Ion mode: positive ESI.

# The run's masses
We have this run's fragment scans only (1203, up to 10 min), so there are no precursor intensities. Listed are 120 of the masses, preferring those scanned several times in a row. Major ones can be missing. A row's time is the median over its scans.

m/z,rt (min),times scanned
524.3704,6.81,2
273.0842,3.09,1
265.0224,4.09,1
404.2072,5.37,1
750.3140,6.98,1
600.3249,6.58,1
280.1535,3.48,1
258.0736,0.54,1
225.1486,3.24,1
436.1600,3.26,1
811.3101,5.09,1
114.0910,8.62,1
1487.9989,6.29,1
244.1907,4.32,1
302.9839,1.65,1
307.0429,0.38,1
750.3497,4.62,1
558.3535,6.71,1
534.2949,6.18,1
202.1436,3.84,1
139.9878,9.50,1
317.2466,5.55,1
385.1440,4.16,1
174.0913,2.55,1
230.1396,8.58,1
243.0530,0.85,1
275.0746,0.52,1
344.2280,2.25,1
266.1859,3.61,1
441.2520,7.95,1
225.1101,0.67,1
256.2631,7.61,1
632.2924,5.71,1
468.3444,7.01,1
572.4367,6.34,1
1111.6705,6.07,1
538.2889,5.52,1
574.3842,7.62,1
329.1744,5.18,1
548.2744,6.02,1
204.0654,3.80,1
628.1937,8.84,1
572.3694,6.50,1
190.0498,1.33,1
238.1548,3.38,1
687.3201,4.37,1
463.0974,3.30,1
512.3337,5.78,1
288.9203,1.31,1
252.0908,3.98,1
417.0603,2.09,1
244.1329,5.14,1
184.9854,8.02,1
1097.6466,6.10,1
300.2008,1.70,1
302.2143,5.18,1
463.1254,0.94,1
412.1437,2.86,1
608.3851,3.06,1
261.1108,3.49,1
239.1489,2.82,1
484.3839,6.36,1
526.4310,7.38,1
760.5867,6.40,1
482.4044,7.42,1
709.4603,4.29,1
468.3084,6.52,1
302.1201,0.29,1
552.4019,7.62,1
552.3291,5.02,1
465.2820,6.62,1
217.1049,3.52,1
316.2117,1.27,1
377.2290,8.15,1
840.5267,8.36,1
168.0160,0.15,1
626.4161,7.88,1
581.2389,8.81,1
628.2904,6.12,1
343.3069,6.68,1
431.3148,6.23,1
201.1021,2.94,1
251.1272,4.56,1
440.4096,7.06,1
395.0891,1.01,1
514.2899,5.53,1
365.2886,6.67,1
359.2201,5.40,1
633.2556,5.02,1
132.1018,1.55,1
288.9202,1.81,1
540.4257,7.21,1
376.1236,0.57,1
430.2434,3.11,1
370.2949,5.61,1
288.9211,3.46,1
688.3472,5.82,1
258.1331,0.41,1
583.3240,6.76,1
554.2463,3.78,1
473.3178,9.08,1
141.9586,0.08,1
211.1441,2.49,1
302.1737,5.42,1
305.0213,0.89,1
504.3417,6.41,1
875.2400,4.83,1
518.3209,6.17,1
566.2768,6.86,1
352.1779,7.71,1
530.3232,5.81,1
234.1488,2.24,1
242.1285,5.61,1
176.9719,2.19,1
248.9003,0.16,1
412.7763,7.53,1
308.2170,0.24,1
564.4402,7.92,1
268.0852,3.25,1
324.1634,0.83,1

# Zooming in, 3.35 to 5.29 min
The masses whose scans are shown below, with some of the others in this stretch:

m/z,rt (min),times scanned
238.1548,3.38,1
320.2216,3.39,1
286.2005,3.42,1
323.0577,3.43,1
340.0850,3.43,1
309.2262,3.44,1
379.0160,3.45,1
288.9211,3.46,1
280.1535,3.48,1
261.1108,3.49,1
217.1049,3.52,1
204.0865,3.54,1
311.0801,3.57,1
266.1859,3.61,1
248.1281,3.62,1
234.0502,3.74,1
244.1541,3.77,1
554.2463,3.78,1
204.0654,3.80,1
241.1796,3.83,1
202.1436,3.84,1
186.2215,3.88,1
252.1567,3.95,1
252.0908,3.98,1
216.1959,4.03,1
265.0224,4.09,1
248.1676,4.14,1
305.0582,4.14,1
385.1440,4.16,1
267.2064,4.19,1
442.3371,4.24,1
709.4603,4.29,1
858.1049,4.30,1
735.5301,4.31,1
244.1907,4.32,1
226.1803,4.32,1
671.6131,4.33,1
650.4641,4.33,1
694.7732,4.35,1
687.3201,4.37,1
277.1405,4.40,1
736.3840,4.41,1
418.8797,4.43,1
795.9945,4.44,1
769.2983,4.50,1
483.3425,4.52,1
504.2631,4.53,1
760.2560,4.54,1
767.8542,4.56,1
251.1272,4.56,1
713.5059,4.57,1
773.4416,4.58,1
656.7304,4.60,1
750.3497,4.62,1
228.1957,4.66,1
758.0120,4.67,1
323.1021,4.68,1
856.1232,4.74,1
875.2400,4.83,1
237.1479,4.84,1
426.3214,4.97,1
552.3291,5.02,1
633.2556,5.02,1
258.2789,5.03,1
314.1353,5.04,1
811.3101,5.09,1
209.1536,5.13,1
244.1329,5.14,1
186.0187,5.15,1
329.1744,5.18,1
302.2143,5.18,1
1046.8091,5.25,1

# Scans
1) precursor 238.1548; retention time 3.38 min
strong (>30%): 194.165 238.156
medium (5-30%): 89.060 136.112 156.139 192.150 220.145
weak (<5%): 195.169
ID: Likely formula C12H19N3O2 ([M+H]+, ion C12H20N3O2+).
Assigned peaks:
136.112 C9H14N+
156.139 C9H18NO+ (loss of C3H2N2O)
192.150 C11H18N3+ (loss of CH2O2)
194.165 C11H20N3+ (loss of CO2)
220.145 C12H18N3O+ (loss of H2O)
238.156 C12H20N3O2+ (precursor)

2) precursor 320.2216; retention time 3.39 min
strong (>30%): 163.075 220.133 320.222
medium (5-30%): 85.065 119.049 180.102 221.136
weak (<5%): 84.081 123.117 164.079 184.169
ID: Likely formula C19H29NO3 ([M+H]+, ion C19H30NO3+).
Assigned peaks:
84.081 C5H10N+
85.065 C5H9O+
119.049 C8H7O+
123.117 C9H15+
163.075 C10H11O2+
180.102 C10H14NO2+
184.169 C11H22NO+
220.133 C13H18NO2+
320.222 C19H30NO3+ (precursor)
Possible structures for C19H29NO3 [M+H]+ (probability):
Cc1ccc(C(=O)OCCN2C(C)(C)CC(O)CC2(C)C)cc1 (in silico) 15%
other 85%

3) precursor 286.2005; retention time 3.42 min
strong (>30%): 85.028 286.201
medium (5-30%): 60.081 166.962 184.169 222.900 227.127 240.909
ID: acylcarnitine; CAR 8:1; C15H27NO4; [M+H]+.
Assigned peaks:
60.081 C3H10N+
85.028 C4H5O2+
184.169 C11H22NO+
227.127 C12H19O4+ (loss of C3H9N)
286.201 C15H28NO4+ (precursor)

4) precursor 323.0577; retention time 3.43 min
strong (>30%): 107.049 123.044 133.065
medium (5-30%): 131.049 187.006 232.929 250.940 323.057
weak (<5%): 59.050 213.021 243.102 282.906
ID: Likely formula C15H14O6S ([M+H]+, ion C15H15O6S+).
Assigned peaks:
59.050 C3H7O+
107.049 C7H7O+
123.044 C7H7O2+
131.049 C9H7O+
133.065 C9H9O+
187.006 C7H7O4S+
213.021 C9H9O4S+
243.102 C15H15O3+ (loss of SO3)
323.057 C15H15O6S+ (precursor)
Possible structures for C15H14O6S [M+H]+ (probability):
O=S(=O)(O)Oc1ccc(C2COc3cc(O)ccc3C2)cc1 31%
other 69%

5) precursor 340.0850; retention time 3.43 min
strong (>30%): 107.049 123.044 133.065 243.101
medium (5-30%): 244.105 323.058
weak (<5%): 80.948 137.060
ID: Comes out with scan 4, and the two masses fit one molecule, C15H14O6S, as [M+H]+ there and [M+NH4]+ here. So this ion is probably C15H18NO6S+.
Assigned peaks:
107.049 C7H7O+
123.044 C7H7O2+
133.065 C9H9O+
137.060 C8H9O2+
243.101 C15H15O3+ (loss of H3NO3S)
323.058 C15H15O6S+ (loss of NH3)
Possible structures for C15H14O6S [M+NH4]+ (probability):
O=S(=O)(O)Oc1ccc(C2COc3cc(O)ccc3C2)cc1 24%
O=S(=O)(O)Oc1cccc(C2COc3cc(O)ccc3C2)c1 (in silico) 3%
O=S(=O)(O)Oc1ccc2c(c1)OCC(c1ccc(O)cc1)C2 (in silico) 3%
other 70%

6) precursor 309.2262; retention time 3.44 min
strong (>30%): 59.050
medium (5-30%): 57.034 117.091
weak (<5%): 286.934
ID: Likely formula C15H32O6 ([M+H]+, ion C15H33O6+).
Assigned peaks:
57.034 C3H5O+
59.050 C3H7O+
117.091 C6H13O2+
Possible structures for C15H32O6 [M+H]+ (probability):
PPG (5), CC(O)COC(C)COC(C)COC(C)COC(C)CO 28%
CC(O)COCC(C)OC(C)COCC(C)OC(C)CO 8%
CC(O)COC(C)COCC(C)OCC(C)OCC(C)O 4%
OCCCOCCCOCCCOCCCOCCCO 3%
other 57%

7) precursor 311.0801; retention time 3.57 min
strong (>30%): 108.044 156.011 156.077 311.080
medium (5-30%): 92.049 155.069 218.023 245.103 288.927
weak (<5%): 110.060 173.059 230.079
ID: Putatively Sulfadimethoxine (C12H14N4O4S, [M+H]+): COc1cc(NS(=O)(=O)c2ccc(N)cc2)nc(OC)n1.
Assigned peaks:
92.049 C6H6N+
108.044 C6H6NO+
110.060 C6H8NO+
156.011 C6H6NO2S+
156.077 C6H10N3O2+
218.023 C6H8N3O4S+ (loss of C6H7N)
245.103 C12H13N4O2+ (loss of H2O2S)
311.080 C12H15N4O4S+ (precursor)

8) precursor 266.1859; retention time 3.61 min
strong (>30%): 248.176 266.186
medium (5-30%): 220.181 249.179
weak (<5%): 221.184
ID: Likely formula C14H23N3O2 ([M+H]+, ion C14H24N3O2+).
Assigned peaks:
220.181 C13H22N3+ (loss of CH2O2)
248.176 C14H22N3O+ (loss of H2O)
266.186 C14H24N3O2+ (precursor)

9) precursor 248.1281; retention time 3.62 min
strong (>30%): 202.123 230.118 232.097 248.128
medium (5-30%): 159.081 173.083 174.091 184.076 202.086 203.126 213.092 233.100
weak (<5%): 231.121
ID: Composition C14H18NO3+; not identified further.
Assigned peaks:
159.081 C11H11O+ (loss of C3H7NO2)
174.091 C11H12NO+ (loss of C3H6O2)
184.076 C12H10NO+
202.086 C12H12NO2+ (loss of C2H6O)
202.123 C13H16NO+ (loss of CH2O2)
213.092 C14H13O2+ (loss of H2O + NH3)
230.118 C14H16NO2+ (loss of H2O)
232.097 C13H14NO3+ (loss of CH4)
248.128 C14H18NO3+ (precursor)

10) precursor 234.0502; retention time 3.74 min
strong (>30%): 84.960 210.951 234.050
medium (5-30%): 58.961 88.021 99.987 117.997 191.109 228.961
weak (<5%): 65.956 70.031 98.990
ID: Reads as inorganic or metal-containing ion.

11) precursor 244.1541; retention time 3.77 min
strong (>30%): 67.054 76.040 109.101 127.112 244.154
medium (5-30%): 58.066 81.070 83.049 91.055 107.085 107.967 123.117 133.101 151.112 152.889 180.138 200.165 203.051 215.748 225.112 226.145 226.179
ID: Composition C12H22NO4+; not identified further.
Assigned peaks:
58.066 C3H8N+
67.054 C5H7+
76.040 C2H6NO2+
81.070 C6H9+
83.049 C5H7O+
91.055 C7H7+
107.085 C8H11+
109.101 C8H13+
123.117 C9H15+
127.112 C8H15O+
133.101 C10H13+
151.112 C10H15O+ (loss of C2H7NO3)
180.138 C11H18NO+ (loss of CH2O2 + H2O)
200.165 C11H22NO2+ (loss of CO2)
244.154 C12H22NO4+ (precursor)

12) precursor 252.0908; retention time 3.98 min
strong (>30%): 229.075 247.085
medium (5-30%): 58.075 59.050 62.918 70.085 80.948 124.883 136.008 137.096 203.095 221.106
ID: Small ions: 137.096 C9H13O+, 59.050 C3H7O+.

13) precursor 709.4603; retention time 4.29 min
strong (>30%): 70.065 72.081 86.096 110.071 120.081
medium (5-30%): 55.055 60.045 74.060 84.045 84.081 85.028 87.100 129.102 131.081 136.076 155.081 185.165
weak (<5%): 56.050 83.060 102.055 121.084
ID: Best ion formula, uncertain: C34H61N8O8+.
Assigned peaks:
55.055 C4H7+
56.050 C3H6N+
60.045 C2H6NO+
70.065 C4H8N+
72.081 C4H10N+
74.060 C3H8NO+
83.060 C4H7N2+
84.045 C4H6NO+
84.081 C5H10N+
85.028 C4H5O2+
86.096 C5H12N+
102.055 C4H8NO2+
110.071 C5H8N3+
120.081 C8H10N+
129.102 C6H13N2O+
131.081 C5H11N2O2+
136.076 C8H10NO+
155.081 C7H11N2O2+
185.165 C10H21N2O+

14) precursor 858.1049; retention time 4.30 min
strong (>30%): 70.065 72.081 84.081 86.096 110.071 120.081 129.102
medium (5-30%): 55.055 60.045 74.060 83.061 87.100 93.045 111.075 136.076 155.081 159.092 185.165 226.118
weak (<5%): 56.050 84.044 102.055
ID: Small ions: 159.092 C10H11N2+, 155.081 C7H11N2O2+, 136.076 C8H10NO+, 129.102 C6H13N2O+, 120.081 C8H10N+, 110.071 C5H8N3+, 93.045 C5H5N2+, 86.096 C5H12N+, 84.081 C5H10N+, 83.061 C4H7N2+, 74.060 C3H8NO+, 72.081 C4H10N+, 70.065 C4H8N+, 60.045 C2H6NO+, 55.055 C4H7+. Often a marker: 120.081 (phenylalanine immonium), 110.071 (histidine immonium), 86.096 (leucine or isoleucine immonium); isomers are possible.

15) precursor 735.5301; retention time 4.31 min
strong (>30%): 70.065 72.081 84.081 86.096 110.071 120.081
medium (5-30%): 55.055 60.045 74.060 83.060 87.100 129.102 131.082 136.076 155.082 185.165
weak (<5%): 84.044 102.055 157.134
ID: Small ions: 155.082 C7H11N2O2+, 136.076 C8H10NO+, 131.082 C5H11N2O2+, 129.102 C6H13N2O+, 120.081 C8H10N+, 110.071 C5H8N3+, 86.096 C5H12N+, 84.081 C5H10N+, 83.060 C4H7N2+, 74.060 C3H8NO+, 72.081 C4H10N+, 70.065 C4H8N+, 60.045 C2H6NO+, 55.055 C4H7+. Often a marker: 120.081 (phenylalanine immonium), 110.071 (histidine immonium), 86.096 (leucine or isoleucine immonium); isomers are possible.

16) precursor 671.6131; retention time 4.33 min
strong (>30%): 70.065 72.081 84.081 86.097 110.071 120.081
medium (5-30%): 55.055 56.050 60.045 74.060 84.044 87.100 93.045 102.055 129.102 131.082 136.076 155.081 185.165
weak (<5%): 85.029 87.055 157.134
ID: Small ions: 155.081 C7H11N2O2+, 136.076 C8H10NO+, 131.082 C5H11N2O2+, 129.102 C6H13N2O+, 120.081 C8H10N+, 110.071 C5H8N3+, 102.055 C4H8NO2+, 93.045 C5H5N2+, 86.097 C5H12N+, 84.081 C5H10N+, 84.044 C4H6NO+, 74.060 C3H8NO+, 72.081 C4H10N+, 70.065 C4H8N+, 60.045 C2H6NO+, 56.050 C3H6N+, 55.055 C4H7+. Often a marker: 120.081 (phenylalanine immonium), 110.071 (histidine immonium), 86.097 (leucine or isoleucine immonium); isomers are possible.

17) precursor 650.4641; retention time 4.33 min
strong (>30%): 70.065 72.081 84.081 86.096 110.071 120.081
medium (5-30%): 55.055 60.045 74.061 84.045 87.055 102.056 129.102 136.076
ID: Best ion formula, uncertain: C38H60N5O4+.
Assigned peaks:
55.055 C4H7+
60.045 C2H6NO+
70.065 C4H8N+
72.081 C4H10N+
74.061 C3H8NO+
84.045 C4H6NO+
84.081 C5H10N+
86.096 C5H12N+
87.055 C3H7N2O+
102.056 C4H8NO2+
110.071 C5H8N3+
120.081 C8H10N+
129.102 C6H13N2O+
136.076 C8H10NO+

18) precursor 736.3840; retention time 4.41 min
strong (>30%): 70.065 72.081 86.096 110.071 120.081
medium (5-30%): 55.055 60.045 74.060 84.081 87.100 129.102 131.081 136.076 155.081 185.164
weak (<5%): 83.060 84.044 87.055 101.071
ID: Small ions: 136.076 C8H10NO+, 131.081 C5H11N2O2+, 129.102 C6H13N2O+, 120.081 C8H10N+, 110.071 C5H8N3+, 86.096 C5H12N+, 84.081 C5H10N+, 74.060 C3H8NO+, 72.081 C4H10N+, 70.065 C4H8N+, 60.045 C2H6NO+, 55.055 C4H7+. Often a marker: 120.081 (phenylalanine immonium), 110.071 (histidine immonium), 86.096 (leucine or isoleucine immonium); isomers are possible.

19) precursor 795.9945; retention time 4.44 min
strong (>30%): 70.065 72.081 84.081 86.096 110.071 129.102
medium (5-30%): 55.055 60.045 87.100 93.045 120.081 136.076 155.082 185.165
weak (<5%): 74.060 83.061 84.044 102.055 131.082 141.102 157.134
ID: Small ions: 155.082 C7H11N2O2+, 136.076 C8H10NO+, 129.102 C6H13N2O+, 120.081 C8H10N+, 110.071 C5H8N3+, 93.045 C5H5N2+, 86.096 C5H12N+, 84.081 C5H10N+, 72.081 C4H10N+, 70.065 C4H8N+, 60.045 C2H6NO+, 55.055 C4H7+. Often a marker: 120.081 (phenylalanine immonium), 110.071 (histidine immonium), 86.096 (leucine or isoleucine immonium); isomers are possible.

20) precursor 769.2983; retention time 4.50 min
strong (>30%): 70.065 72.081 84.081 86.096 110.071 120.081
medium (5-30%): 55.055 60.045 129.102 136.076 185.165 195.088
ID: Small ions: 136.076 C8H10NO+, 129.102 C6H13N2O+, 120.081 C8H10N+, 110.071 C5H8N3+, 86.096 C5H12N+, 84.081 C5H10N+, 72.081 C4H10N+, 70.065 C4H8N+, 60.045 C2H6NO+, 55.055 C4H7+. Often a marker: 120.081 (phenylalanine immonium), 110.071 (histidine immonium), 86.096 (leucine or isoleucine immonium); isomers are possible.

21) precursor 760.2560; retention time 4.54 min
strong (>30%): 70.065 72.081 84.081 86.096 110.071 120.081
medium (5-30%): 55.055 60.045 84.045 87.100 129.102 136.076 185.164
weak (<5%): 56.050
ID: Small ions: 136.076 C8H10NO+, 129.102 C6H13N2O+, 120.081 C8H10N+, 110.071 C5H8N3+, 86.096 C5H12N+, 84.081 C5H10N+, 84.045 C4H6NO+, 72.081 C4H10N+, 70.065 C4H8N+, 60.045 C2H6NO+, 55.055 C4H7+. Often a marker: 120.081 (phenylalanine immonium), 110.071 (histidine immonium), 84.081 (lysine or pipecolate immonium); isomers are possible.

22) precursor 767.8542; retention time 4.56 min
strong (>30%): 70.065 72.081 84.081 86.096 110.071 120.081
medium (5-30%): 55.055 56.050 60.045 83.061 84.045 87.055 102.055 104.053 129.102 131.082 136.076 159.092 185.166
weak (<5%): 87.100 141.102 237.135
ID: Small ions: 159.092 C10H11N2+, 136.076 C8H10NO+, 131.082 C5H11N2O2+, 129.102 C6H13N2O+, 120.081 C8H10N+, 110.071 C5H8N3+, 102.055 C4H8NO2+, 87.055 C3H7N2O+, 86.096 C5H12N+, 84.081 C5H10N+, 84.045 C4H6NO+, 83.061 C4H7N2+, 72.081 C4H10N+, 70.065 C4H8N+, 60.045 C2H6NO+, 56.050 C3H6N+, 55.055 C4H7+. Often a marker: 120.081 (phenylalanine immonium), 110.071 (histidine immonium), 86.096 (leucine or isoleucine immonium); isomers are possible.

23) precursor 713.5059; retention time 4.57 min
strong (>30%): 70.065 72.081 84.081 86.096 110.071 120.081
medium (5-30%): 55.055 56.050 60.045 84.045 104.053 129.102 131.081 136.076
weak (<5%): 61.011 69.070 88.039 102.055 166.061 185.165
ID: Ranked ion formulas (unconfirmed): C37H69N4O9+, score 0.67. If C37H69N4O9+: assigned ions: 185.165 C10H21N2O+, 166.061 C7H8N3O2+, 136.076 C8H10NO+, 131.081 C5H11N2O2+, 129.102 C6H13N2O+, 120.081 C8H10N+, 110.071 C5H8N3+, 102.055 C4H8NO2+, 88.039 C3H6NO2+, 86.096 C5H12N+, 84.081 C5H10N+, 84.045 C4H6NO+, 72.081 C4H10N+, 70.065 C4H8N+, 69.070 C5H9+, 60.045 C2H6NO+, 56.050 C3H6N+, 55.055 C4H7+.

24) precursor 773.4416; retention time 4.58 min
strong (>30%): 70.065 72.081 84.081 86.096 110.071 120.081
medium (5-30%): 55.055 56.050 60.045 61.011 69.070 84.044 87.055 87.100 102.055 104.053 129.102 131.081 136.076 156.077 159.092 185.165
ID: Small ions: 159.092 C10H11N2+, 156.077 C6H10N3O2+, 136.076 C8H10NO+, 131.081 C5H11N2O2+, 129.102 C6H13N2O+, 120.081 C8H10N+, 110.071 C5H8N3+, 102.055 C4H8NO2+, 87.055 C3H7N2O+, 86.096 C5H12N+, 84.081 C5H10N+, 84.044 C4H6NO+, 72.081 C4H10N+, 70.065 C4H8N+, 69.070 C5H9+, 60.045 C2H6NO+, 56.050 C3H6N+, 55.055 C4H7+. Often a marker: 136.076 (tyrosine immonium), 120.081 (phenylalanine immonium), 110.071 (histidine immonium); isomers are possible.

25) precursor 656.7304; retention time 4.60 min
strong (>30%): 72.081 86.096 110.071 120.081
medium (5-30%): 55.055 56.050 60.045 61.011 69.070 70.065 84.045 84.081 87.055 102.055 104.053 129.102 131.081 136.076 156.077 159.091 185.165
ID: Small ions: 159.091 C10H11N2+, 156.077 C6H10N3O2+, 136.076 C8H10NO+, 131.081 C5H11N2O2+, 129.102 C6H13N2O+, 120.081 C8H10N+, 110.071 C5H8N3+, 102.055 C4H8NO2+, 87.055 C3H7N2O+, 86.096 C5H12N+, 84.081 C5H10N+, 84.045 C4H6NO+, 72.081 C4H10N+, 70.065 C4H8N+, 69.070 C5H9+, 60.045 C2H6NO+, 56.050 C3H6N+, 55.055 C4H7+. Often a marker: 136.076 (tyrosine immonium), 120.081 (phenylalanine immonium), 110.071 (histidine immonium); isomers are possible.

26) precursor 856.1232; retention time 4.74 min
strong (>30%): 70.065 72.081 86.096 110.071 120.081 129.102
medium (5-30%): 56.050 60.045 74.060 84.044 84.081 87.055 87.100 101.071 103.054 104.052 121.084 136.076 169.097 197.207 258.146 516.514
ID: Small ions: 169.097 C8H13N2O2+, 136.076 C8H10NO+, 129.102 C6H13N2O+, 120.081 C8H10N+, 110.071 C5H8N3+, 103.054 C8H7+, 101.071 C4H9N2O+, 87.055 C3H7N2O+, 86.096 C5H12N+, 84.081 C5H10N+, 84.044 C4H6NO+, 74.060 C3H8NO+, 72.081 C4H10N+, 70.065 C4H8N+, 60.045 C2H6NO+, 56.050 C3H6N+. Often a marker: 136.076 (tyrosine immonium), 120.081 (phenylalanine immonium), 110.071 (histidine immonium); isomers are possible.

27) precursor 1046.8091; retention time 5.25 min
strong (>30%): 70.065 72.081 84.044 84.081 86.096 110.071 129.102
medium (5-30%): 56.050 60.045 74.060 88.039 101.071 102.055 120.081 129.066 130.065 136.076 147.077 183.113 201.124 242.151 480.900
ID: Small ions: 147.077 C5H11N2O3+, 136.076 C8H10NO+, 130.065 C9H8N+, 129.102 C6H13N2O+, 129.066 C5H9N2O2+, 120.081 C8H10N+, 110.071 C5H8N3+, 102.055 C4H8NO2+, 101.071 C4H9N2O+, 88.039 C3H6NO2+, 86.096 C5H12N+, 84.081 C5H10N+, 84.044 C4H6NO+, 74.060 C3H8NO+, 72.081 C4H10N+, 70.065 C4H8N+, 60.045 C2H6NO+, 56.050 C3H6N+. Often a marker: 120.081 (phenylalanine immonium), 110.071 (histidine immonium), 86.096 (leucine or isoleucine immonium); isomers are possible.

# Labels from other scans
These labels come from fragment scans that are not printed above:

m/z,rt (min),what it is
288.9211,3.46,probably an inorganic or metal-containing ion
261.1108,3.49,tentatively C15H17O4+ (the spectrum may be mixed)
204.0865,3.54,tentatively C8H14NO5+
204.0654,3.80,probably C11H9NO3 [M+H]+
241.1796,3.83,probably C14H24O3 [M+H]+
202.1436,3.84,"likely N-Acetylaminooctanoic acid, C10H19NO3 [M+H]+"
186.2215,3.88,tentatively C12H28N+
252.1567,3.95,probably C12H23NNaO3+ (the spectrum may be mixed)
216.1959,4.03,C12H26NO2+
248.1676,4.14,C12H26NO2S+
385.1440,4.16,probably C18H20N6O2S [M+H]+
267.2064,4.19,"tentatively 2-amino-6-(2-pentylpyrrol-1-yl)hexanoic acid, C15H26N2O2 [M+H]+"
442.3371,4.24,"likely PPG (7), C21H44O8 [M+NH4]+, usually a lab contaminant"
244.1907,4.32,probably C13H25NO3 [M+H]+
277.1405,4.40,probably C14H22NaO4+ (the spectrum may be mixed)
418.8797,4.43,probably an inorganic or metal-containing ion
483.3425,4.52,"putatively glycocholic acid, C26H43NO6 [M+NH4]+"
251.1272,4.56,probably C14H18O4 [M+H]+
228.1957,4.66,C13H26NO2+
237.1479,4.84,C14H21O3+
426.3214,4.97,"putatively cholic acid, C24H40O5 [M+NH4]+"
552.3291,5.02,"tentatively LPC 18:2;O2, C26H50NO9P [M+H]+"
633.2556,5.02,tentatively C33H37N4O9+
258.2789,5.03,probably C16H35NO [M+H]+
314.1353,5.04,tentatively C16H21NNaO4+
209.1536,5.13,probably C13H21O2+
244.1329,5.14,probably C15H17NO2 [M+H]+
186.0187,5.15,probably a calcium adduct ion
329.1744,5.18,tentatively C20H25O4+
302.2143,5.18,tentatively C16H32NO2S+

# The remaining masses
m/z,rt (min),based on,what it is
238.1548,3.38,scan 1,probably C12H19N3O2 [M+H]+
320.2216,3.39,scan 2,probably C19H29NO3 [M+H]+
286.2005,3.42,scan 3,"CAR 8:1, C15H27NO4 [M+H]+"
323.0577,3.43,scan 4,probably C15H14O6S [M+H]+
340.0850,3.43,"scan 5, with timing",probably [M+NH4]+ of the molecule that gives 323.0577 (C15H14O6S)
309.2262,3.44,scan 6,probably C15H32O6 [M+H]+
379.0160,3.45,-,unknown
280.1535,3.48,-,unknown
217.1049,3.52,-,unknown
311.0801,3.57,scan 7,"putatively Sulfadimethoxine, C12H14N4O4S [M+H]+, often an added standard"
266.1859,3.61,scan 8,probably C14H23N3O2 [M+H]+
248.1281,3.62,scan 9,C14H18NO3+
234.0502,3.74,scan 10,probably an inorganic or metal-containing ion
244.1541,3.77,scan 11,C12H22NO4+
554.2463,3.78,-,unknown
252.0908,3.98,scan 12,unknown
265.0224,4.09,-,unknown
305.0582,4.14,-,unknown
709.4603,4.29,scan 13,tentatively C34H61N8O8+
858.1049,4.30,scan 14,unknown
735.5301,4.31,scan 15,unknown
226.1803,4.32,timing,probably [M+H-H2O]+ of the molecule that gives 244.1907 (C13H25NO3)
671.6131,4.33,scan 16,unknown
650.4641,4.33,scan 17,tentatively C38H60N5O4+
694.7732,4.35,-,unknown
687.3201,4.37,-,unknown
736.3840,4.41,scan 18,unknown
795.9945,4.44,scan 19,unknown
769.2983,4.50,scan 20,unknown
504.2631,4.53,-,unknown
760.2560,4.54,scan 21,unknown
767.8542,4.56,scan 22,unknown
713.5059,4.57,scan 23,unknown
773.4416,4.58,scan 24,unknown
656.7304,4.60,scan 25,unknown
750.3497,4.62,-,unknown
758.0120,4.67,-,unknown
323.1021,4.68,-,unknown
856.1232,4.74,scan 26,unknown
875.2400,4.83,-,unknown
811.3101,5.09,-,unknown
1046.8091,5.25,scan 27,unknown

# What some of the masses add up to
- At 3.43 min, 2 masses probably come from one molecule, C15H14O6S: 323.0577 [M+H]+ and 340.0850 [M+NH4]+.
- At 4.32 min, 2 masses probably come from one molecule, C13H25NO3: 244.1907 [M+H]+ and 226.1803 [M+H-H2O]+.